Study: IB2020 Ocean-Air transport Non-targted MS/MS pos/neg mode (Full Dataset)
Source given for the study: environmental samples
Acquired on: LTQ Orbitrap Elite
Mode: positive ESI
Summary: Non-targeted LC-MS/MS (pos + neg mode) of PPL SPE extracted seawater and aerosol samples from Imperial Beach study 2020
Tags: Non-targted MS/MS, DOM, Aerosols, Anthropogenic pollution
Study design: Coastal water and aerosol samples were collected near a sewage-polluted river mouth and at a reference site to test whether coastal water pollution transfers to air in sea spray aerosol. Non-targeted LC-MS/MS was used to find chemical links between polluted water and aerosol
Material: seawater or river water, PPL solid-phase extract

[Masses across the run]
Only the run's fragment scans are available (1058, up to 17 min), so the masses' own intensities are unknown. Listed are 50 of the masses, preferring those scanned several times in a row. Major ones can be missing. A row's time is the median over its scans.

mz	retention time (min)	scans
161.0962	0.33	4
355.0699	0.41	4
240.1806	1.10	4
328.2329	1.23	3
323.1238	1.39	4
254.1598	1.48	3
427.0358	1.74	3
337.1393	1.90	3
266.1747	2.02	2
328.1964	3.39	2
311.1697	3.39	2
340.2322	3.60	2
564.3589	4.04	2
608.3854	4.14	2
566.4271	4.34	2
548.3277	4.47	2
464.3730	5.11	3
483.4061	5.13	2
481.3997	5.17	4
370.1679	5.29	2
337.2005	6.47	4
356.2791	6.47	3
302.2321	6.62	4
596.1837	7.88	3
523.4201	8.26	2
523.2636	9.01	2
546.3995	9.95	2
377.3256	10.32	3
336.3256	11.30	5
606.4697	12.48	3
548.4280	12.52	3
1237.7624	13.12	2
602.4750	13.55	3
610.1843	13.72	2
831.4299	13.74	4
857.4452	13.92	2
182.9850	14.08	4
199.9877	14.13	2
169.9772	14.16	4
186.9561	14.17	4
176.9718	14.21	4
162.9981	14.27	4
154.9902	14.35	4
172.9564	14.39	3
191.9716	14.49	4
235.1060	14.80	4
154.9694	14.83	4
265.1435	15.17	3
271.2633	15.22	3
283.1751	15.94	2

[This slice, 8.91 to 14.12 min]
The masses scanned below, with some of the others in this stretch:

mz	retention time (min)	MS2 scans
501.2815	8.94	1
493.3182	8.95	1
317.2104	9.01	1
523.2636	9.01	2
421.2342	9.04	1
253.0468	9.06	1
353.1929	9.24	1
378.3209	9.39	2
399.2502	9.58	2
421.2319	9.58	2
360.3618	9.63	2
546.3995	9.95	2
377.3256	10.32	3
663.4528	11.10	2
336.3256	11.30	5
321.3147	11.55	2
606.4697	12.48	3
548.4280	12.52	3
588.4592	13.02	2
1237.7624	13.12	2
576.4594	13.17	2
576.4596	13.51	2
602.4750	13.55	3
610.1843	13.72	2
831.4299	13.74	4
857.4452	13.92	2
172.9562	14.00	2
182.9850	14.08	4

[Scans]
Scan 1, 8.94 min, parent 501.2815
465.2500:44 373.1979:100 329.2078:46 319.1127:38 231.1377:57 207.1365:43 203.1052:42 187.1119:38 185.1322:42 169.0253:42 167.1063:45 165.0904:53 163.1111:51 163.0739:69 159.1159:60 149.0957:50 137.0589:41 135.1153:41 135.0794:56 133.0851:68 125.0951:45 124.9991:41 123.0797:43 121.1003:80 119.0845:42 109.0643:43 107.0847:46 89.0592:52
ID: Ion formula probably C27H42NaO7+. This scan alone may not settle the call. Confidence 0.80.
Peaks:
m/z 329.2078 C19H30NaO3+ (C8H12O4 lost)
m/z 319.1127 C15H20NaO6+ (C12H22O lost)
m/z 231.1377 C15H19O2+
m/z 207.1365 C13H19O2+
m/z 203.1052 C13H15O2+
m/z 185.1322 C14H17+
m/z 169.0253 C9H6NaO2+
m/z 167.1063 C10H15O2+
m/z 165.0904 C10H13O2+
m/z 163.1111 C11H15O+
m/z 163.0739 C10H11O2+
m/z 159.1159 C12H15+
m/z 149.0957 C10H13O+
m/z 137.0589 C8H9O2+
m/z 135.1153 C10H15+
m/z 135.0794 C9H11O+
m/z 125.0951 C8H13O+
m/z 123.0797 C8H11O+
m/z 121.1003 C9H13+
m/z 119.0845 C9H11+
m/z 109.0643 C7H9O+
m/z 107.0847 C8H11+

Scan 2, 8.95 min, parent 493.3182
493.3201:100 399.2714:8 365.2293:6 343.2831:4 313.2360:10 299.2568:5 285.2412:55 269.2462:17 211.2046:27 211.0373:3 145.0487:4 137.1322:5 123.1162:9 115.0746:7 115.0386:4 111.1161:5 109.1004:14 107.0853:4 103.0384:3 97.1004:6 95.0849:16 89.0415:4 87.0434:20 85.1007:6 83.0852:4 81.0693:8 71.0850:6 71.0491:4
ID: Tentative formulas, best first: C25H49O7S+, score 0.71; C27H46N2O4P+, score 0.28. Top candidate: [M+H]+ of C25H48O7S. If C25H49O7S+: assigned ions: 399.2714 C22H39O6+, 343.2831 C20H39O4+, 313.2360 C18H33O4+, 299.2568 C18H35O3+, 285.2412 C17H33O3+, 269.2462 C17H33O2+, 211.2046 C14H27O+, 145.0487 C6H9O4+, 137.1322 C10H17+, 123.1162 C9H15+, 115.0746 C6H11O2+, 115.0386 C5H7O3+, 111.1161 C8H15+, 109.1004 C8H13+, 107.0853 C8H11+, 103.0384 C4H7O3+, 97.1004 C7H13+, 95.0849 C7H11+, 89.0415 C4H9S+, 87.0434 C4H7O2+, 85.1007 C6H13+, 83.0852 C6H11+, 81.0693 C6H9+, 71.0850 C5H11+, 71.0491 C4H7O+. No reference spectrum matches.

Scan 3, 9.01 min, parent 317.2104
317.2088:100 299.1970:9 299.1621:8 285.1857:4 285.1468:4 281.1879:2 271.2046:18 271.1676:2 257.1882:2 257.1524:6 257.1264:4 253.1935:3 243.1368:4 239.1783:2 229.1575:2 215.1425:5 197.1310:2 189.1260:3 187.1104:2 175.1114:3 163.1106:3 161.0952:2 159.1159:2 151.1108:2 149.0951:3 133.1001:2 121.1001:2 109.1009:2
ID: Ion C20H29O3+, likely [M+H]+ of C20H28O3; structure open. Confidence 0.84.
Possible structures (probability):
7-oxo-13-epi-pimara-8,15-dien-18-oic acid, C=CC1(C)CCC2=C(C1)C(=O)CC1C(C)(C(=O)O)CCCC21C as [M+H]+: 0.07
CC(C)C1(O)C=C2C(=O)CC3C(C)(C(=O)O)CCCC3(C)C2CC1 as [M+H-H2O]+: 0.05
Pisiferic acid, CC(C)c1cc2c(cc1O)C1(C(=O)O)CCCC(C)(C)C1CC2 as [M+H]+: 0.03
not listed: 0.85
Peaks:
m/z 317.2088 C20H29O3+ (precursor)
m/z 281.1879 C20H25O+ (2 H2O lost)
m/z 271.2046 C19H27O+ (CH2O2 lost)
m/z 271.1676 C18H23O2+ (C2H6O lost)
m/z 257.1882 C18H25O+ (C2H4O2 lost)
m/z 257.1524 C17H21O2+ (C3H8O lost)
m/z 253.1935 C19H25+ (CH2O2 + H2O lost)
m/z 243.1368 C16H19O2+ (C4H10O lost)
m/z 239.1783 C18H23+ (C2H6O3 lost)
m/z 229.1575 C16H21O+ (C4H8O2 lost)
m/z 215.1425 C15H19O+ (C5H10O2 lost)
m/z 197.1310 C15H17+ (C5H12O3 lost)
m/z 189.1260 C13H17O+ (C7H12O2 lost)
m/z 187.1104 C13H15O+ (C7H14O2 lost)
m/z 175.1114 C12H15O+ (C8H14O2 lost)
m/z 163.1106 C11H15O+ (C9H14O2 lost)
m/z 161.0952 C11H13O+ (C9H16O2 lost)
m/z 159.1159 C12H15+ (C8H14O3 lost)
m/z 151.1108 C10H15O+ (C10H14O2 lost)
m/z 149.0951 C10H13O+ (C10H16O2 lost)
m/z 133.1001 C10H13+ (C10H16O3 lost)
m/z 121.1001 C9H13+ (C11H16O3 lost)
m/z 109.1009 C8H13+

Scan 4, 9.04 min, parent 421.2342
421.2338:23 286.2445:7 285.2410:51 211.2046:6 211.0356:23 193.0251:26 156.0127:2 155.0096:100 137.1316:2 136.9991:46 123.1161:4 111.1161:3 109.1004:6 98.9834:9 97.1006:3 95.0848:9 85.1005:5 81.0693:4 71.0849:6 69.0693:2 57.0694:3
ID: Likely the lipid LPG 14:0 (C20H41O9P, [M+H-2H2O]+). Confidence 0.75.
Peaks:
m/z 421.2338 C20H38O7P+ (precursor)
m/z 285.2410 C17H33O3+ (C3H5O4P lost)
m/z 211.2046 C14H27O+
m/z 211.0356 C6H12O6P+
m/z 193.0251 C6H10O5P+
m/z 155.0096 C3H8O5P+
m/z 136.9991 C3H6O4P+
m/z 109.1004 C8H13+
m/z 98.9834 H4O4P+
m/z 95.0848 C7H11+
m/z 85.1005 C6H13+
m/z 71.0849 C5H11+

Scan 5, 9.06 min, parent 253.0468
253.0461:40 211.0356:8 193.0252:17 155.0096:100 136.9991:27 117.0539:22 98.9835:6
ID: Mass differences fit C2H4O2 to 193.0252. Tentative formulas, best first: C8H14O7P+, score 0.56; C13H10NaO4+, score 0.31; C10H14KO5+, score 0.10. Top candidate: [M+H]+ of C8H13O7P. If C8H14O7P+: fragments: 211.0356 C6H12O6P+, 193.0252 C6H10O5P+, 155.0096 C3H8O5P+, 136.9991 C3H6O4P+, 117.0539 C5H9O3+, 98.9835 H4O4P+. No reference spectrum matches.

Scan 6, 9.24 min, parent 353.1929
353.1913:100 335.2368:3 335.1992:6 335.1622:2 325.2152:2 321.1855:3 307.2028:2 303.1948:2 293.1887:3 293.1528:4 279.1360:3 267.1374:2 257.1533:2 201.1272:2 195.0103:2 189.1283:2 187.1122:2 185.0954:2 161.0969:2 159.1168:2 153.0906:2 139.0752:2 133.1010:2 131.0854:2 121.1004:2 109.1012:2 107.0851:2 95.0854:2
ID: Small ions: 153.0906 C9H13O2+, 139.0752 C8H11O2+, 133.1010 C10H13+, 121.1004 C9H13+, 107.0851 C8H11+, 95.0854 C7H11+. No formula scored well. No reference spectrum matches.

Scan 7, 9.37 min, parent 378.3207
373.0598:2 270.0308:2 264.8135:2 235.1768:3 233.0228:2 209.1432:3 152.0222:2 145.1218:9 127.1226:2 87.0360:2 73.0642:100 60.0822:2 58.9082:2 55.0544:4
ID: Tentative formulas, best first: C20H44NO5+, score 0.59. Top candidate: [M+NH4]+ of C20H40O5. If C20H44NO5+: assigned ions: 145.1218 C8H17O2+, 73.0642 C4H9O+, 55.0544 C4H7+. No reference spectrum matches.

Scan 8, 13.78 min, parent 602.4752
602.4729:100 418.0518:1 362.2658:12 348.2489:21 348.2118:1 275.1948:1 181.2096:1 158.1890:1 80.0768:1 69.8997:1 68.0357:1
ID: Ion formula probably C35H65NNaO5+. Confidence 0.54.
Possible structures for C35H65NO5 [M+Na]+ (probability):
COC(=O)CNC(=O)CC(CCCCCCCCCCCC(C)C)OC(=O)CCC=CCCCCCCCC(C)C: 0.22
not listed: 0.78
Peaks:
m/z 602.4729 C35H65NNaO5+ (precursor)
m/z 348.2489 C19H35NNaO3+
m/z 348.2118 C18H31NNaO4+
m/z 158.1890 C10H24N+

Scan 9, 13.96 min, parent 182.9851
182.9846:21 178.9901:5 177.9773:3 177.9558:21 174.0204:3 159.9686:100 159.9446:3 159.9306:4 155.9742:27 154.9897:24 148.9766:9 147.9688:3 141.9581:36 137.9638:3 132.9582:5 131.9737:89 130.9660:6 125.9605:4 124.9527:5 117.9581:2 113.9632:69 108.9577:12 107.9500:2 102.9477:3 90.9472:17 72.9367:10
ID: Likely inorganic or metal-containing ion. Confidence 0.80.

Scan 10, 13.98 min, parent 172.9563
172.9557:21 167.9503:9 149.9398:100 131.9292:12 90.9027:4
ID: Likely inorganic or metal-containing ion. Confidence 0.80.

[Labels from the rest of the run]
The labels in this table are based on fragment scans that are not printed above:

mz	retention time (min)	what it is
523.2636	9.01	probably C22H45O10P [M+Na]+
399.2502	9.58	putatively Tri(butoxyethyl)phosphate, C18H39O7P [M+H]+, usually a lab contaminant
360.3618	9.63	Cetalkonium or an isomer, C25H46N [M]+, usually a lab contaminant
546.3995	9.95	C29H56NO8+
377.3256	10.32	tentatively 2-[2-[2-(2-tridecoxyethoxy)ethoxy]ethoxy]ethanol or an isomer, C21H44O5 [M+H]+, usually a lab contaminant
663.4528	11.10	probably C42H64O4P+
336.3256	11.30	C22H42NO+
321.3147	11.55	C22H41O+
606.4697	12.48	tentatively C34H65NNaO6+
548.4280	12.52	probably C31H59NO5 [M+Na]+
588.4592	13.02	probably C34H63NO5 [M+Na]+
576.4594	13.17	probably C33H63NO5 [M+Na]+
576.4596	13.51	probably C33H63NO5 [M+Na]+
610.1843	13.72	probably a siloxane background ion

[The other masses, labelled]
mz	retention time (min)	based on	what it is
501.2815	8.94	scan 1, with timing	tentatively C27H42NaO7+, though it may just be [M+H]+ of the molecule that gives 523.2636 (C22H45O10P)
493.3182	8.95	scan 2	unknown
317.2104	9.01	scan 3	probably C20H28O3 [M+H]+
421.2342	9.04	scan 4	likely LPG 14:0, C20H41O9P [M+H-2H2O]+
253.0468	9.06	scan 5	unknown
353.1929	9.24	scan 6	unknown
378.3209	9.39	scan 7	unknown
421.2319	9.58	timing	probably [M+Na]+ of the molecule that gives 399.2502 (putatively Tri(butoxyethyl)phosphate), usually a lab contaminant
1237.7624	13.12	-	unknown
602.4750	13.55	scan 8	tentatively C35H65NNaO5+
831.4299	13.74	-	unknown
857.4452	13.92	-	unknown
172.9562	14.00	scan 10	probably an inorganic or metal-containing ion
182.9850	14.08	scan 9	probably an inorganic or metal-containing ion

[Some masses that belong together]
- At 9.58 min, 2 masses probably come from one molecule, putatively Tri(butoxyethyl)phosphate (C18H39O7P), usually a lab contaminant: 399.2502 [M+H]+ and 421.2319 [M+Na]+.